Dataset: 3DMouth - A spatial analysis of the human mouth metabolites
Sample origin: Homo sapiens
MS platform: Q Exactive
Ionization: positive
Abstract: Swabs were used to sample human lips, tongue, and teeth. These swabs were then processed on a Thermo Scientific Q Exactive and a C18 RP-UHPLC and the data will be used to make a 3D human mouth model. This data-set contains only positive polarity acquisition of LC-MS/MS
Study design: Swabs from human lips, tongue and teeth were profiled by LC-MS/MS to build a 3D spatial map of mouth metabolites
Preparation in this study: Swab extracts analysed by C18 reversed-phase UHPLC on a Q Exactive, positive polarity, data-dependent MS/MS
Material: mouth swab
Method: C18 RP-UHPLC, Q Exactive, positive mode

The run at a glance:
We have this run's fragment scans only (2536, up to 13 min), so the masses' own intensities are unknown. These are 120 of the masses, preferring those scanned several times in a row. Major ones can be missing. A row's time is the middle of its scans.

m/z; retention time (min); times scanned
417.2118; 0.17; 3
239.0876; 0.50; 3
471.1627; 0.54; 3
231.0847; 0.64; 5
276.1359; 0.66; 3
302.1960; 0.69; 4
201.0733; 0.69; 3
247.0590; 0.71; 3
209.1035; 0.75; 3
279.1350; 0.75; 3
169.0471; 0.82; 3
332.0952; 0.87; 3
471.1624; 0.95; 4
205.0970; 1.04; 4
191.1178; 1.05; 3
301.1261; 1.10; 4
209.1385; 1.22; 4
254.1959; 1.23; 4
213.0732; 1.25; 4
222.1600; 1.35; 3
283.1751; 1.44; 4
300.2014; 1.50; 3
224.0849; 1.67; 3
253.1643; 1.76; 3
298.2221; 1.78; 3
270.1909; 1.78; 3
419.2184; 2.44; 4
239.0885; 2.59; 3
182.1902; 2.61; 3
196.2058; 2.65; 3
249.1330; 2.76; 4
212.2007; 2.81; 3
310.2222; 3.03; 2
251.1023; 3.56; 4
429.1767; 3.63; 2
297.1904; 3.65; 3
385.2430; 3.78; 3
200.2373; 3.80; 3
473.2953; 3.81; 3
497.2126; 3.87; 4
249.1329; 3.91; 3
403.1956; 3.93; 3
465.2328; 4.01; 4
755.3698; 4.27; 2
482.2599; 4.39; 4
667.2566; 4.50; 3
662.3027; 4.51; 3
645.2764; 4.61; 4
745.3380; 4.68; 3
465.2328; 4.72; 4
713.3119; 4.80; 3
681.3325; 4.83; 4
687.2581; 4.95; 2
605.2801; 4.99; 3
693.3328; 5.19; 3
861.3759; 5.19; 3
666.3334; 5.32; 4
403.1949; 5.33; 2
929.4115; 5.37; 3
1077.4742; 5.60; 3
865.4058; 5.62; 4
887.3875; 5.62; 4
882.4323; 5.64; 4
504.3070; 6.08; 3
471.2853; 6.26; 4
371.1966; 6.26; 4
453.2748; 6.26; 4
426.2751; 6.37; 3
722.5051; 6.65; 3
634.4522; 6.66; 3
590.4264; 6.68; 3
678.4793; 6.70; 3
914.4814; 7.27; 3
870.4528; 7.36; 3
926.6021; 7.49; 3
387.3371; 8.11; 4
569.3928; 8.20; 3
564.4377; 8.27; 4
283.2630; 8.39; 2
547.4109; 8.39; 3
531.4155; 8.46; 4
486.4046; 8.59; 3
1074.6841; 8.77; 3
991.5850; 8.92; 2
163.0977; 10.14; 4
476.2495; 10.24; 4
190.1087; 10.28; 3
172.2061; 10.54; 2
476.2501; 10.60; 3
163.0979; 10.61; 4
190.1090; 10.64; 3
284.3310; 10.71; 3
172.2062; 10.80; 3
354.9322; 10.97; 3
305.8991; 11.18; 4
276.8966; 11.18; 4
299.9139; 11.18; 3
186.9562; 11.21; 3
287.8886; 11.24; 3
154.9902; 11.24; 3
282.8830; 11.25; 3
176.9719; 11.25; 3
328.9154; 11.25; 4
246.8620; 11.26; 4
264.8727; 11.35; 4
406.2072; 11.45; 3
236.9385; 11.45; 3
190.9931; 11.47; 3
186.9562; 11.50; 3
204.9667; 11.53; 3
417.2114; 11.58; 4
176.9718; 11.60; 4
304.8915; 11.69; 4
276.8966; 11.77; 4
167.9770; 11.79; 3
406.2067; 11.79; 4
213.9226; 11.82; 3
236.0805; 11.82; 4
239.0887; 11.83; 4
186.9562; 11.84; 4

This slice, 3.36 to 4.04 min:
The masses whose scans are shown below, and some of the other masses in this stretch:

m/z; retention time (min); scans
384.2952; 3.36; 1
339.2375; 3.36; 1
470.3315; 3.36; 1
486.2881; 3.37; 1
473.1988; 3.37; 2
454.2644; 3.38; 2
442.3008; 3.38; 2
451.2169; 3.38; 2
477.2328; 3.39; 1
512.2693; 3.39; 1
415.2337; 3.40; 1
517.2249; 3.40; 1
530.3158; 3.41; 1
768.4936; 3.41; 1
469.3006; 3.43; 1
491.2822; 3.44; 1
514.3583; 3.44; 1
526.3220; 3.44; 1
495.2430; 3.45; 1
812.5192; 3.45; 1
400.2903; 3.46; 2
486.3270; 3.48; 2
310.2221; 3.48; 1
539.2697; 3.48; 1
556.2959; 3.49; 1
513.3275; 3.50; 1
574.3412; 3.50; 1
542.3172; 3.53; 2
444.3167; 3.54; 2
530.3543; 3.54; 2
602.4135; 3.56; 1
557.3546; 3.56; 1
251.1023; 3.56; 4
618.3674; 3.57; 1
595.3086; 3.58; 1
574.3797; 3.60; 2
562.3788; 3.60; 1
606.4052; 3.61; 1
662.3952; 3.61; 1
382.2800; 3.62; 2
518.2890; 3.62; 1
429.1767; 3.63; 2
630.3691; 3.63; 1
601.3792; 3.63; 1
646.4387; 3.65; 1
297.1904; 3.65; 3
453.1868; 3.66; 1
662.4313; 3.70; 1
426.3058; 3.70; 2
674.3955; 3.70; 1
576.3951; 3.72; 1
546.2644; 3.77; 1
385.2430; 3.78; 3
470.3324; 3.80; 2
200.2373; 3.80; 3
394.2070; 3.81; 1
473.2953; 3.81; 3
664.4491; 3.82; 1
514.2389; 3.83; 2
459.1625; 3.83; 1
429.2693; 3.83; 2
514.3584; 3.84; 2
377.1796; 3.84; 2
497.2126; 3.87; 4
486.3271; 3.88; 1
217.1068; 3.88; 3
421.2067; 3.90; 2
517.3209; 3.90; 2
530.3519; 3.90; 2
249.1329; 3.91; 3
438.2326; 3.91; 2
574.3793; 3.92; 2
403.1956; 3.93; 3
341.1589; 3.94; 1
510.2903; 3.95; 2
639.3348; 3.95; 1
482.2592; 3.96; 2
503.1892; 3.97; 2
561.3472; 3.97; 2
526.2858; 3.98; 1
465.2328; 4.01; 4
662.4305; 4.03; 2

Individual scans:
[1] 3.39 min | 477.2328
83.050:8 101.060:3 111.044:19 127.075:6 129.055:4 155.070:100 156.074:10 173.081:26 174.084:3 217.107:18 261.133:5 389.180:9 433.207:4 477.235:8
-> C22H37O11+; most likely C22H36O11 as [M+H]+. No structure assigned.
Ranked candidates for C22H36O11 [M+H]+: O=C1CCCCC(=O)OCCOCCOC(=O)CCCCC(=O)OCCOCCOCCO1 (in silico), p=0.20 | something else, p=0.80
Peak assignments: 477.235 C22H37O11+ precursor | 433.207 C20H33O10+ loss of C2H4O | 389.180 C18H29O9+ loss of C4H8O2 | 261.133 C12H21O6+ | 127.075 C7H11O2+ | 111.044 C6H7O2+ | 83.050 C5H7O+

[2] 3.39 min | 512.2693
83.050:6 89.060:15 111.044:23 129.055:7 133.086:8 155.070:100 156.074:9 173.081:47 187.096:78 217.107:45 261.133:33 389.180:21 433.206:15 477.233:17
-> Ion formula probably C22H42NO12+.
Ranked candidates for C22H38O12 [M+NH4]+: O=C(CCCCC(=O)OCCOC(=O)CCCCC(=O)OCCOCCO)OCCOCCO (in silico), p=0.15 | something else, p=0.85
Peak assignments: 477.233 C22H37O11+ loss of H2O + NH3 | 433.206 C20H33O10+ | 261.133 C12H21O6+ | 187.096 C9H15O4+ | 133.086 C6H13O3+ | 129.055 C6H9O3+ | 111.044 C6H7O2+ | 89.060 C4H9O2+ | 83.050 C5H7O+

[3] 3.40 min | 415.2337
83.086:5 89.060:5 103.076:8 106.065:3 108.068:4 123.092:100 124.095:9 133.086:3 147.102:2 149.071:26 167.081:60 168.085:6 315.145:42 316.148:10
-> Ion formula probably C22H31N4O4+.
Peak assignments: 315.145 C16H19N4O3+ | 167.081 C8H11N2O2+ | 149.071 C8H9N2O+ | 123.092 C7H11N2+ | 103.076 C5H11O2+ | 83.086 C6H11+

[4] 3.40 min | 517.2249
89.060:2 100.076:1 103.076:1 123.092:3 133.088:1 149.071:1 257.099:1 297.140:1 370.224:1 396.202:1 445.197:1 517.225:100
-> Low-mass fragments fit 123.092 C7H11N2+, 89.060 C4H9O2+. Possible markers: 89.060 (polyethylene glycol unit). No formula scored well. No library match.

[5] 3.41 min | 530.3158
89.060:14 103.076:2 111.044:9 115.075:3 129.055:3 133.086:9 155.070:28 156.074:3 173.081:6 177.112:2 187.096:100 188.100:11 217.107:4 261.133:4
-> C23H48NO12+; most likely C23H44O12 as [M+NH4]+. No structure assigned.
Peak assignments: 187.096 C9H15O4+ | 133.086 C6H13O3+ | 111.044 C6H7O2+ | 89.060 C4H9O2+

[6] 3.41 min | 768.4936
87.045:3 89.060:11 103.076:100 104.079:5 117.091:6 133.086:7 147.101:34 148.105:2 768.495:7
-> Tentatively COCCOCCOCCOCCOCCOCCOCCOCCOCCOCCOCCOCCOCCOCCOCCOCCOC (C34H70O17, [M+NH4]+). Likely class: Organooxygen compounds.
Ranked candidates for C34H70O17 [M+NH4]+: COCCOCCOCCOCCOCCOCCOCCOCCOCCOCCOCCOCCOCCOCCOCCOCCOC, p=0.64 | something else, p=0.36
Peak assignments: 768.495 C34H74NO17+ precursor | 147.101 C7H15O3+ | 133.086 C6H13O3+ | 117.091 C6H13O2+ | 103.076 C5H11O2+ | 89.060 C4H9O2+

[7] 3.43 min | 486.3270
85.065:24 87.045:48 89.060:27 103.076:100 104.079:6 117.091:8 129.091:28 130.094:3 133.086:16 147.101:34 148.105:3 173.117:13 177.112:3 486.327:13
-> Tentatively C=CCOCCOCCOCCOCCOCCOCCOCCOCCOCCOC (C22H44O10, [M+NH4]+).
Ranked candidates for C22H44O10 [M+NH4]+: C=CCOCCOCCOCCOCCOCCOCCOCCOCCOCCOC, p=0.61 | something else, p=0.39
Peak assignments: 486.327 C22H48NO10+ precursor | 173.117 C9H17O3+ | 147.101 C7H15O3+ | 133.086 C6H13O3+ | 129.091 C7H13O2+ | 117.091 C6H13O2+ | 103.076 C5H11O2+ | 89.060 C4H9O2+ | 87.045 C4H7O2+ | 85.065 C5H9O+

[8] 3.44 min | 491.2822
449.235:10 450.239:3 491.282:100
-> Elutes with scan 7, and together they fit one molecule, C22H44O10, as [M+NH4]+ there and [M+Na]+ here. So this ion is probably C22H44NaO10+.
Peak assignments: 491.282 C22H44NaO10+ precursor | 449.235 C19H38NaO10+ loss of C3H6

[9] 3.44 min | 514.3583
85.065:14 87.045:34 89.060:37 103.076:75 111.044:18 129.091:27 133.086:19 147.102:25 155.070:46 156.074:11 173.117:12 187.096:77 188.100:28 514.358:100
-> Low-mass fragments fit 89.060 C4H9O2+, 87.045 C4H7O2+. Possible markers: 89.060 (polyethylene glycol unit). No formula scored well. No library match.

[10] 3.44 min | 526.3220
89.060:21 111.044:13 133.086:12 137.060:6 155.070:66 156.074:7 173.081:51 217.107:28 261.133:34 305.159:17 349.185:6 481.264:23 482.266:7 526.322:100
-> Ion formula probably C24H48NO11+.
Peak assignments: 526.322 C24H48NO11+ precursor | 481.264 C22H41O11+ loss of C2H7N | 349.185 C16H29O8+ | 305.159 C14H25O7+ | 261.133 C12H21O6+ | 137.060 C8H9O2+ | 133.086 C6H13O3+ | 111.044 C6H7O2+ | 89.060 C4H9O2+

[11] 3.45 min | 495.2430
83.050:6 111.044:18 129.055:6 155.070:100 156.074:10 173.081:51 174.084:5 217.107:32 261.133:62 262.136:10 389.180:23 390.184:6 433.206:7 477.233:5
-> Ion formula probably C22H39O12+. Another ion of the same compound would help confirm this.
Peak assignments: 477.233 C22H37O11+ loss of H2O | 433.206 C20H33O10+ loss of C2H6O2 | 389.180 C18H29O9+ | 261.133 C12H21O6+ | 129.055 C6H9O3+ | 111.044 C6H7O2+ | 83.050 C5H7O+

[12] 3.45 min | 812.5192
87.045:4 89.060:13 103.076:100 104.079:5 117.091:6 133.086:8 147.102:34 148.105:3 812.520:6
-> Tentatively COCCOCCOCCOCCOCCOCCOCCOCCOCCOCCOCCOCCOCCOCCOCCOCCOCCOC (C36H74O18, [M+NH4]+).
Ranked candidates for C36H74O18 [M+NH4]+: COCCOCCOCCOCCOCCOCCOCCOCCOCCOCCOCCOCCOCCOCCOCCOCCOCCOC, p=0.58 | COCCOCCOCCOCCOCCOCC(COCCOCCOCCOCCOCCOC)OCCOCCOCCOCCOCCOC, p=0.05 | something else, p=0.37
Peak assignments: 812.520 C36H78NO18+ precursor | 147.102 C7H15O3+ | 133.086 C6H13O3+ | 117.091 C6H13O2+ | 103.076 C5H11O2+ | 89.060 C4H9O2+

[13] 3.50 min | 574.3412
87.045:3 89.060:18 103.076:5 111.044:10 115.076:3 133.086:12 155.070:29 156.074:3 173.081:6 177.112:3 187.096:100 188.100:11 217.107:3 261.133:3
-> C25H52NO13+; most likely C25H48O13 as [M+NH4]+. No structure assigned.
Peak assignments: 187.096 C9H15O4+ | 133.086 C6H13O3+ | 111.044 C6H7O2+ | 103.076 C5H11O2+ | 89.060 C4H9O2+

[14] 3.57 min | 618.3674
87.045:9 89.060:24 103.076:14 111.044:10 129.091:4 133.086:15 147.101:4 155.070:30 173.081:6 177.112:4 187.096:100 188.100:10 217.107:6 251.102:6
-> C27H56NO14+; most likely C27H52O14 as [M+NH4]+. No structure assigned.
Ranked candidates for C27H52O14 [M+NH4]+: COC(=O)CCCCC(=O)OCCOCCOCCOCCOCCOCCOCCOCCOCCOCCO (in silico), p=0.09 | COCCOCCOCCOCCOCCOCCOCCOCCOCCOCCOC(=O)CCCCC(=O)O, p=0.08 | something else, p=0.83
Peak assignments: 187.096 C9H15O4+ | 177.112 C8H17O4+ | 147.101 C7H15O3+ | 133.086 C6H13O3+ | 129.091 C7H13O2+ | 111.044 C6H7O2+ | 103.076 C5H11O2+ | 89.060 C4H9O2+ | 87.045 C4H7O2+

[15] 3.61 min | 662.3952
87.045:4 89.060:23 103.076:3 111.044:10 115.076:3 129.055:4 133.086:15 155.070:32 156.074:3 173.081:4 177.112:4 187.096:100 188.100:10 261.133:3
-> C29H60NO15+; most likely C29H56O15 as [M+NH4]+. No structure assigned.
Ranked candidates for C29H56O15 [M+NH4]+: COC(=O)CCCCC(=O)OCCOCCOCCOCCOCCOCCOCCOCCOCCOCCOCCO (in silico), p=0.17 | COCCOCCOCCOCCOCCOCCOCCOCCOCCOCCOCCOC(=O)CCCCC(=O)O, p=0.07 | something else, p=0.76
Peak assignments: 187.096 C9H15O4+ | 133.086 C6H13O3+ | 111.044 C6H7O2+ | 89.060 C4H9O2+

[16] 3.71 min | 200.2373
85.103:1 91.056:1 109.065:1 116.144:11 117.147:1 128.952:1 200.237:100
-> Ion formula C13H30N+; adduct and structure open.
Peak assignments: 200.237 C13H30N+ precursor | 116.144 C7H18N+ loss of C6H12 | 85.103 C6H13+

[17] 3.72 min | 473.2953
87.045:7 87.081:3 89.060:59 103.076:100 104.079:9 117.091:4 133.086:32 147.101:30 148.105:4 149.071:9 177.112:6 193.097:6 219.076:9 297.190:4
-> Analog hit: undecaethylene glycol | OCCOCCOCCOCCOCCOCCOCCOCCOCCOCCOCCO | [M+H]+ | delta -30.0106 | -CH2O. Formula C21H44O11, [M+H]+. Treat the relationship as a lead only.
Peak assignments: 297.190 C13H29O7+ | 177.112 C8H17O4+ | 147.101 C7H15O3+ | 133.086 C6H13O3+ | 117.091 C6H13O2+ | 103.076 C5H11O2+ | 89.060 C4H9O2+ | 87.081 C5H11O+ | 87.045 C4H7O2+

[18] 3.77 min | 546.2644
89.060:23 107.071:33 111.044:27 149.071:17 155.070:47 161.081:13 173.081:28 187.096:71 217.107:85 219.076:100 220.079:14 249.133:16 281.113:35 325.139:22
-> Low-mass fragments fit 107.071 C4H11O3+, 89.060 C4H9O2+. Possible markers: 89.060 (polyethylene glycol unit). No formula scored well. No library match.

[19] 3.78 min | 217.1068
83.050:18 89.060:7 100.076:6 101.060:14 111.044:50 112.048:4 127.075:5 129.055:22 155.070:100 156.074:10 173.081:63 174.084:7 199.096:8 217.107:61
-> Ion formula C10H17O5+; adduct and structure open. May be an in-source fragment.
Peak assignments: 199.096 C10H15O4+ loss of H2O | 129.055 C6H9O3+ loss of C4H8O2 | 127.075 C7H11O2+ loss of C3H6O3 | 111.044 C6H7O2+ | 101.060 C5H9O2+ | 89.060 C4H9O2+ | 83.050 C5H7O+

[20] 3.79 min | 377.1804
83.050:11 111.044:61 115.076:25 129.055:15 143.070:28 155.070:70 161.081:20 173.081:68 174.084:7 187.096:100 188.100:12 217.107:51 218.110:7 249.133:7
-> C17H29O9+; most likely C17H28O9 as [M+H]+. No structure assigned.
Peak assignments: 249.133 C11H21O6+ | 187.096 C9H15O4+ | 161.081 C7H13O4+ | 143.070 C7H11O3+ | 129.055 C6H9O3+ | 115.076 C6H11O2+ | 111.044 C6H7O2+ | 83.050 C5H7O+

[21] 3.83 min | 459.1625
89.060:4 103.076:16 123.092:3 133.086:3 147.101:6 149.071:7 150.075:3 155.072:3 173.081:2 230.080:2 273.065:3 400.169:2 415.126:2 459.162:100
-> C19H32KO10+; most likely C19H32O10 as [M+K]+. No structure assigned. Likely class: Carboxylic acids and derivatives. Another ion of the same compound would help confirm this.
Peak assignments: 459.162 C19H32KO10+ precursor | 147.101 C7H15O3+ | 133.086 C6H13O3+ | 103.076 C5H11O2+ | 89.060 C4H9O2+

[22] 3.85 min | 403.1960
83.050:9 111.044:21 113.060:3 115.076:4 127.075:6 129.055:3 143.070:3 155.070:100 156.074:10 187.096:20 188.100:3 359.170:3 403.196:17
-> Ion formula C19H31O9+; adduct and structure open. Another ion of the same compound would help confirm this.
Peak assignments: 403.196 C19H31O9+ precursor | 187.096 C9H15O4+ | 127.075 C7H11O2+ | 111.044 C6H7O2+ | 83.050 C5H7O+

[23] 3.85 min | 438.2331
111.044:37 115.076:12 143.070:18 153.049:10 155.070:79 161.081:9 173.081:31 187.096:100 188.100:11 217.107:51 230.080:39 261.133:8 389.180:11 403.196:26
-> Appears at about the same time as scan 21, and the two masses fit one molecule, C19H32O10, as [M+K]+ there and [M+NH4]+ here. So this ion is probably C19H36NO10+.
Peak assignments: 403.196 C19H31O9+ loss of H2O + NH3 | 389.180 C18H29O9+ | 261.133 C12H21O6+ | 230.080 C13H12NO3+ | 187.096 C9H15O4+ | 161.081 C7H13O4+ | 143.070 C7H11O3+ | 115.076 C6H11O2+ | 111.044 C6H7O2+

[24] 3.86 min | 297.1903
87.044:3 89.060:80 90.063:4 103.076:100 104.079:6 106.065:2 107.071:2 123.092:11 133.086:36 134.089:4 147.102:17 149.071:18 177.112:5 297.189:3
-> C13H29O7+; most likely C13H28O7 as [M+H]+. No structure assigned.
Ranked candidates for C13H28O7 [M+H]+: hexaethylene glycol monomethyl ether, COCCOCCOCCOCCOCCOCCO, p=0.56 | something else, p=0.44
Peak assignments: 297.189 C13H29O7+ precursor | 177.112 C8H17O4+ | 147.102 C7H15O3+ | 133.086 C6H13O3+ | 103.076 C5H11O2+ | 89.060 C4H9O2+

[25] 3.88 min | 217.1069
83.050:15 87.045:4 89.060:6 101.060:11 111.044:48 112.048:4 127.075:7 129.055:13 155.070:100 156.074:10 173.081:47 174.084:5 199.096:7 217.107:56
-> Ion formula C10H17O5+; adduct and structure open.
Peak assignments: 199.096 C10H15O4+ loss of H2O | 129.055 C6H9O3+ loss of C4H8O2 | 127.075 C7H11O2+ loss of C3H6O3 | 111.044 C6H7O2+ | 101.060 C5H9O2+ | 89.060 C4H9O2+ | 83.050 C5H7O+

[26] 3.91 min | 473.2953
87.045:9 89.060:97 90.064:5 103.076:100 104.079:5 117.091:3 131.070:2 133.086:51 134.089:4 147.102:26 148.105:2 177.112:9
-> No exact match. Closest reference: undecaethylene glycol, OCCOCCOCCOCCOCCOCCOCCOCCOCCOCCOCCO ([M+H]+ 503.3062), shifted by -30.0106 (-CH2O). Ion C21H45O11+, neutral C21H44O11. The formula is firmer than the structure.
Peak assignments: 177.112 C8H17O4+ | 147.102 C7H15O3+ | 133.086 C6H13O3+ | 131.070 C6H11O3+ | 117.091 C6H13O2+ | 103.076 C5H11O2+ | 89.060 C4H9O2+ | 87.045 C4H7O2+

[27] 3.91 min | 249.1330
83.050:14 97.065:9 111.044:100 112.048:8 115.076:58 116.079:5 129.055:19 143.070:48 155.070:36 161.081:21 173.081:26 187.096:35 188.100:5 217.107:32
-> C11H21O6+; most likely C11H20O6 as [M+H]+. No structure assigned.
Ranked candidates for C11H20O6 [M+H]+: 6-O-[2-(2-hydroxyethoxy)ethyl] 1-O-methyl hexanedioate, COC(=O)CCCCC(=O)OCCOCCO (in silico), p=0.13 | O=C(O)CCCCCC(=O)OCCOCCO (in silico), p=0.04 | something else, p=0.83
Peak assignments: 187.096 C9H15O4+ loss of C2H6O2 | 161.081 C7H13O4+ loss of C4H8O2 | 143.070 C7H11O3+ | 129.055 C6H9O3+ | 115.076 C6H11O2+ | 111.044 C6H7O2+ | 97.065 C6H9O+ | 83.050 C5H7O+

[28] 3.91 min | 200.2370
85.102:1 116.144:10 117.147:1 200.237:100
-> Ion formula C13H30N+; adduct and structure open. May be an in-source fragment.
Peak assignments: 200.237 C13H30N+ precursor | 116.144 C7H18N+ loss of C6H12 | 85.102 C6H13+

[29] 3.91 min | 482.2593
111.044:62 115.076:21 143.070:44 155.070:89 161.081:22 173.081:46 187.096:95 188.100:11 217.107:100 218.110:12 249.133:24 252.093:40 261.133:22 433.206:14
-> C21H40NO11+; most likely C21H36O11 as [M+NH4]+. No structure assigned.
Peak assignments: 433.206 C20H33O10+ | 261.133 C12H21O6+ | 249.133 C11H21O6+ | 187.096 C9H15O4+ | 161.081 C7H13O4+ | 143.070 C7H11O3+ | 115.076 C6H11O2+ | 111.044 C6H7O2+

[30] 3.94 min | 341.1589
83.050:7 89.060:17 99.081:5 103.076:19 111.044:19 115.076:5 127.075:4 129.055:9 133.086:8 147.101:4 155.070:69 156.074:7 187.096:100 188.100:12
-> Ion formula probably C17H25O7+. This spectrum alone may not be enough to confirm it.
Peak assignments: 187.096 C9H15O4+ | 147.101 C7H15O3+ | 133.086 C6H13O3+ | 129.055 C6H9O3+ | 115.076 C6H11O2+ | 111.044 C6H7O2+ | 103.076 C5H11O2+ | 99.081 C6H11O+ | 89.060 C4H9O2+ | 83.050 C5H7O+

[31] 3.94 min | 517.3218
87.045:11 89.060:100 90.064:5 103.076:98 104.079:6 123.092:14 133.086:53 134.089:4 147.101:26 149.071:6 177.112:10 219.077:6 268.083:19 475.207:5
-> C23H49O12+; most likely C23H48O12 as [M+H]+. No structure assigned.
Peak assignments: 177.112 C8H17O4+ | 147.101 C7H15O3+ | 133.086 C6H13O3+ | 103.076 C5H11O2+ | 89.060 C4H9O2+ | 87.045 C4H7O2+

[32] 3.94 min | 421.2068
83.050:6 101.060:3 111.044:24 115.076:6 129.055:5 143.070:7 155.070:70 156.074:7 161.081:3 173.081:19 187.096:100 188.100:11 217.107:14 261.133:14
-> Comes out with scan 21, and together they fit one molecule, C19H32O10, as [M+K]+ there and [M+H]+ here. So this ion is probably C19H33O10+.
Ranked candidates for C19H32O10 [M+H]+: COC(=O)CCCCC(=O)OCCOCCOC(=O)CCCCC(=O)OCCO (in silico), p=0.13 | something else, p=0.87
Peak assignments: 261.133 C12H21O6+ | 187.096 C9H15O4+ | 143.070 C7H11O3+ | 129.055 C6H9O3+ | 115.076 C6H11O2+ | 111.044 C6H7O2+ | 83.050 C5H7O+

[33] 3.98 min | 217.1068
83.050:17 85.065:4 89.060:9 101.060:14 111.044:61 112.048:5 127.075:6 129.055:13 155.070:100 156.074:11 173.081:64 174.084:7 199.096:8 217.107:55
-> Ion formula C10H17O5+; adduct and structure open.
Peak assignments: 199.096 C10H15O4+ loss of H2O | 129.055 C6H9O3+ loss of C4H8O2 | 127.075 C7H11O2+ loss of C3H6O3 | 111.044 C6H7O2+ | 101.060 C5H9O2+ | 89.060 C4H9O2+ | 83.050 C5H7O+

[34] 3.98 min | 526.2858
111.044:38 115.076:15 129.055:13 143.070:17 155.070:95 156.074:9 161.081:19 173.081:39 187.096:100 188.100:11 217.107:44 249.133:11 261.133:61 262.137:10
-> C23H44NO12+; most likely C23H40O12 as [M+NH4]+. No structure assigned. Likely class: Carboxylic acids and derivatives.
Peak assignments: 261.133 C12H21O6+ | 249.133 C11H21O6+ | 187.096 C9H15O4+ | 161.081 C7H13O4+ | 143.070 C7H11O3+ | 129.055 C6H9O3+ | 115.076 C6H11O2+ | 111.044 C6H7O2+

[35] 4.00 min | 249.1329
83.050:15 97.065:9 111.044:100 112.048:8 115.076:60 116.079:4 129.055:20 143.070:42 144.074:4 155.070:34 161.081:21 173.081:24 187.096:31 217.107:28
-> C11H21O6+; most likely C11H20O6 as [M+H]+. No structure assigned.
Ranked candidates for C11H20O6 [M+H]+: 6-O-[2-(2-hydroxyethoxy)ethyl] 1-O-methyl hexanedioate, COC(=O)CCCCC(=O)OCCOCCO (in silico), p=0.13 | O=C(O)CCCCCC(=O)OCCOCCO (in silico), p=0.04 | something else, p=0.83
Peak assignments: 187.096 C9H15O4+ loss of C2H6O2 | 161.081 C7H13O4+ loss of C4H8O2 | 143.070 C7H11O3+ | 129.055 C6H9O3+ | 115.076 C6H11O2+ | 111.044 C6H7O2+ | 97.065 C6H9O+ | 83.050 C5H7O+

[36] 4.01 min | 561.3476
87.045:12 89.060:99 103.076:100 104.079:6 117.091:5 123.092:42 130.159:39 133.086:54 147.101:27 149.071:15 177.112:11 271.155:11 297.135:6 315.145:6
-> C25H53O13+; most likely C25H52O13 as [M+H]+. No structure assigned. Likely class: Organooxygen compounds.
Ranked candidates for C25H52O13 [M+H]+: COCCOCCOCCOCCOCCOCCOCCOCCOCCOCCOCCOCCO, p=0.50 | something else, p=0.50
Peak assignments: 297.135 C15H21O6+ | 271.155 C14H23O5+ | 177.112 C8H17O4+ | 147.101 C7H15O3+ | 133.086 C6H13O3+ | 117.091 C6H13O2+ | 103.076 C5H11O2+ | 89.060 C4H9O2+ | 87.045 C4H7O2+

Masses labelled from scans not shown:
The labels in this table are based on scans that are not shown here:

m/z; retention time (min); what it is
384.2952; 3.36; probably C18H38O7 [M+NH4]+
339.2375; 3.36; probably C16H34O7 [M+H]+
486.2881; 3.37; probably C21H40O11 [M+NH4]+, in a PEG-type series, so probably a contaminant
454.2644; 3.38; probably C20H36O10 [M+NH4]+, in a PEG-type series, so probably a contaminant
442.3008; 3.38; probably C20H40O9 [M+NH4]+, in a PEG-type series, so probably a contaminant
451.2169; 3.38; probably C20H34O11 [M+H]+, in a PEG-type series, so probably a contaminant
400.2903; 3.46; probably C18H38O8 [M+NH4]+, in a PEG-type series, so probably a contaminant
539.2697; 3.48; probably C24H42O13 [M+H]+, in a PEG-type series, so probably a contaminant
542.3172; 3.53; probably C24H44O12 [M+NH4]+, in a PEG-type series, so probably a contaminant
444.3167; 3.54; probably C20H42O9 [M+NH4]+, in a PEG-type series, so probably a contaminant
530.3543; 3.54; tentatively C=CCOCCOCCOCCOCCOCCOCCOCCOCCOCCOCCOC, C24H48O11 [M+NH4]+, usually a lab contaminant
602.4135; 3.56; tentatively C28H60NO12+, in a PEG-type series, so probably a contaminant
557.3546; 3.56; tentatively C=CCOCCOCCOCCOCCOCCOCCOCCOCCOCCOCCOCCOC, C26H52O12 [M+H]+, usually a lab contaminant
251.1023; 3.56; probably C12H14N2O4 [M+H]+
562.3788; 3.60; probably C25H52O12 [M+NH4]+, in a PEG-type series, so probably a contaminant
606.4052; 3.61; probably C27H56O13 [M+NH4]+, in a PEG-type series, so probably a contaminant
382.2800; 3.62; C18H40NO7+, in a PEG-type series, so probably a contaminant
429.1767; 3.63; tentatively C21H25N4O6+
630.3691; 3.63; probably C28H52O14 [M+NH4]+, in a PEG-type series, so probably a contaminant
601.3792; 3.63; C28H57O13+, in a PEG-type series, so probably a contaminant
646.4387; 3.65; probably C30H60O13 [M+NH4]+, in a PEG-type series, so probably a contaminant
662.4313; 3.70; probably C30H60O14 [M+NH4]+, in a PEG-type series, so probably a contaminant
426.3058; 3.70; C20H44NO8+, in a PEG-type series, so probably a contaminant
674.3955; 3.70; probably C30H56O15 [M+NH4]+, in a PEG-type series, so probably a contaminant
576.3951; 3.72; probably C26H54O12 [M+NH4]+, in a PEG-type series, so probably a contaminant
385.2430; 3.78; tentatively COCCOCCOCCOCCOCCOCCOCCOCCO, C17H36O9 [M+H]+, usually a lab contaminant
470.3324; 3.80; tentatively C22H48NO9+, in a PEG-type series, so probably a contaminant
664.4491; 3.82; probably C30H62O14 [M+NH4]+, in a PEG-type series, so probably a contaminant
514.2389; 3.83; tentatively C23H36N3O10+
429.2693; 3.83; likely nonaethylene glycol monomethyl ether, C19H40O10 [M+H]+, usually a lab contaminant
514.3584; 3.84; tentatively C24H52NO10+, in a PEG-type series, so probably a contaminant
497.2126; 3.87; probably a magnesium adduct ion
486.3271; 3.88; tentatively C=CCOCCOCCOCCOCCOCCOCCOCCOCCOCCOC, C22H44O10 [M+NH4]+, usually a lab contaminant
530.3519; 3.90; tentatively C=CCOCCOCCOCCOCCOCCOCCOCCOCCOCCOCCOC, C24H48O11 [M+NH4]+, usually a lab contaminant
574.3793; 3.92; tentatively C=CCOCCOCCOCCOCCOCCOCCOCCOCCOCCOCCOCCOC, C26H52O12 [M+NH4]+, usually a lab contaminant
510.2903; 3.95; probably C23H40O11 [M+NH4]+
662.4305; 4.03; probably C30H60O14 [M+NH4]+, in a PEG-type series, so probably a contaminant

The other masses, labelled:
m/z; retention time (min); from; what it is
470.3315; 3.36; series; probably a PEG-type polymer or detergent, one of a series 44.026 Da apart in neutral mass
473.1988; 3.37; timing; probably [M+Na]+ of the molecule that gives 451.2169 (C20H34O11), in a PEG-type series, so probably a contaminant
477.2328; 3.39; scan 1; probably C22H36O11 [M+H]+
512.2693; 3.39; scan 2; tentatively C22H42NO12+
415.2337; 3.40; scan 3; tentatively C22H31N4O4+
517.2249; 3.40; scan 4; unlabelled
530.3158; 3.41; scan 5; probably C23H44O12 [M+NH4]+, in a PEG-type series, so probably a contaminant
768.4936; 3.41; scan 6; tentatively COCCOCCOCCOCCOCCOCCOCCOCCOCCOCCOCCOCCOCCOCCOCCOCCOC, C34H70O17 [M+NH4]+, usually a lab contaminant
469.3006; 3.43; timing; probably [M+H]+ of the molecule that gives 486.3270 (tentatively C=CCOCCOCCOCCOCCOCCOCCOCCOCCOCCOC), usually a lab contaminant
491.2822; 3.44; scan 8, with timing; probably [M+Na]+ of the molecule that gives 486.3270 (tentatively C=CCOCCOCCOCCOCCOCCOCCOCCOCCOCCOC), usually a lab contaminant
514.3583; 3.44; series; probably a PEG-type polymer or detergent, one of a series 44.026 Da apart in neutral mass
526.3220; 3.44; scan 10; tentatively C24H48NO11+, in a PEG-type series, so probably a contaminant
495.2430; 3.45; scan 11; tentatively C22H39O12+, in a PEG-type series, so probably a contaminant
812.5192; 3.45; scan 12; tentatively COCCOCCOCCOCCOCCOCCOCCOCCOCCOCCOCCOCCOCCOCCOCCOCCOCCOC, C36H74O18 [M+NH4]+, usually a lab contaminant
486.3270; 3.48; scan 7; tentatively C=CCOCCOCCOCCOCCOCCOCCOCCOCCOCCOC, C22H44O10 [M+NH4]+, usually a lab contaminant
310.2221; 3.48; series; probably a PEG-type polymer or detergent, one of a series 44.026 Da apart in neutral mass
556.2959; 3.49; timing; probably [M+NH4]+ of the molecule that gives 539.2697 (C24H42O13), in a PEG-type series, so probably a contaminant
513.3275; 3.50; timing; probably [M+H]+ of the molecule that gives 530.3543 (tentatively C=CCOCCOCCOCCOCCOCCOCCOCCOCCOCCOCCOC), usually a lab contaminant
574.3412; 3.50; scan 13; probably C25H48O13 [M+NH4]+, in a PEG-type series, so probably a contaminant
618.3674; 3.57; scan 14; probably C27H52O14 [M+NH4]+, in a PEG-type series, so probably a contaminant
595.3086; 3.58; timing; probably [M+K]+ of the molecule that gives 557.3546 (tentatively C=CCOCCOCCOCCOCCOCCOCCOCCOCCOCCOCCOCCOC), usually a lab contaminant
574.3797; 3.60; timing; probably [M+NH4]+ of the molecule that gives 557.3546 (tentatively C=CCOCCOCCOCCOCCOCCOCCOCCOCCOCCOCCOCCOC), usually a lab contaminant
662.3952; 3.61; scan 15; probably C29H56O15 [M+NH4]+, in a PEG-type series, so probably a contaminant
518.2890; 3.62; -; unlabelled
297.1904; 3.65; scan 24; probably C13H28O7 [M+H]+
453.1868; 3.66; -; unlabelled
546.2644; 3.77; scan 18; unlabelled
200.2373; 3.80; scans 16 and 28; C13H30N+
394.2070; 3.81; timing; probably [M+NH4]+ of the molecule that gives 377.1796 (C17H28O9)
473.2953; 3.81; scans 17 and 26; probably C21H44O11 [M+H]+, in a PEG-type series, so probably a contaminant
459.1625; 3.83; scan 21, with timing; probably [M+K]+ of the molecule that gives 421.2067 (C19H32O10)
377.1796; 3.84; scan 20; probably C17H28O9 [M+H]+
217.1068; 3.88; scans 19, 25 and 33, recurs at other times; C10H17O5+ (perhaps background, or a peak's tail)
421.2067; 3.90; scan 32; probably C19H32O10 [M+H]+
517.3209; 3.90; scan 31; probably C23H48O12 [M+H]+, in a PEG-type series, so probably a contaminant
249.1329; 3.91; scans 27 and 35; probably C11H20O6 [M+H]+
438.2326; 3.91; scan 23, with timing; probably [M+NH4]+ of the molecule that gives 421.2067 (C19H32O10)
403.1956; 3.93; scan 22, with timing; probably [M+H-H2O]+ of the molecule that gives 421.2067 (C19H32O10)
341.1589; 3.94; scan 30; tentatively C17H25O7+
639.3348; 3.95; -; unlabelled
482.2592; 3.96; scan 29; probably C21H36O11 [M+NH4]+
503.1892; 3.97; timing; probably [M+K]+ of the molecule that gives 482.2592 (C21H36O11)
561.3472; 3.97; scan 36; probably C25H52O13 [M+H]+, in a PEG-type series, so probably a contaminant
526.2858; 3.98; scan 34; probably C23H40O12 [M+NH4]+
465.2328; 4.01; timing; probably [M+H]+ of the molecule that gives 482.2592 (C21H36O11)

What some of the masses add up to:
- At 3.38 min, 2 masses probably come from one molecule, C20H34O11, in a PEG-type series, so probably a contaminant: 451.2169 [M+H]+ and 473.1988 [M+Na]+.
- At 3.48 min, 3 masses probably come from one molecule, tentatively C=CCOCCOCCOCCOCCOCCOCCOCCOCCOCCOC (C22H44O10), usually a lab contaminant: 486.3270 [M+NH4]+, 469.3006 [M+H]+ and 491.2822 [M+Na]+.
- At 3.48 min, 2 masses probably come from one molecule, C24H42O13, in a PEG-type series, so probably a contaminant: 539.2697 [M+H]+ and 556.2959 [M+NH4]+.
- At 3.54 min, 2 masses probably come from one molecule, tentatively C=CCOCCOCCOCCOCCOCCOCCOCCOCCOCCOCCOC (C24H48O11), usually a lab contaminant: 530.3543 [M+NH4]+ and 513.3275 [M+H]+.
- At 3.56 min, 3 masses probably come from one molecule, tentatively C=CCOCCOCCOCCOCCOCCOCCOCCOCCOCCOCCOCCOC (C26H52O12), usually a lab contaminant: 557.3546 [M+H]+, 574.3797 [M+NH4]+ and 595.3086 [M+K]+.
- At 3.84 min, 2 masses probably come from one molecule, C17H28O9: 377.1796 [M+H]+ and 394.2070 [M+NH4]+.
- At 3.90 min, 4 masses probably come from one molecule, C19H32O10: 421.2067 [M+H]+, 438.2326 [M+NH4]+, 459.1625 [M+K]+ and 403.1956 [M+H-H2O]+.
- At 3.96 min, 3 masses probably come from one molecule, C21H36O11: 482.2592 [M+NH4]+, 465.2328 [M+H]+ and 503.1892 [M+K]+.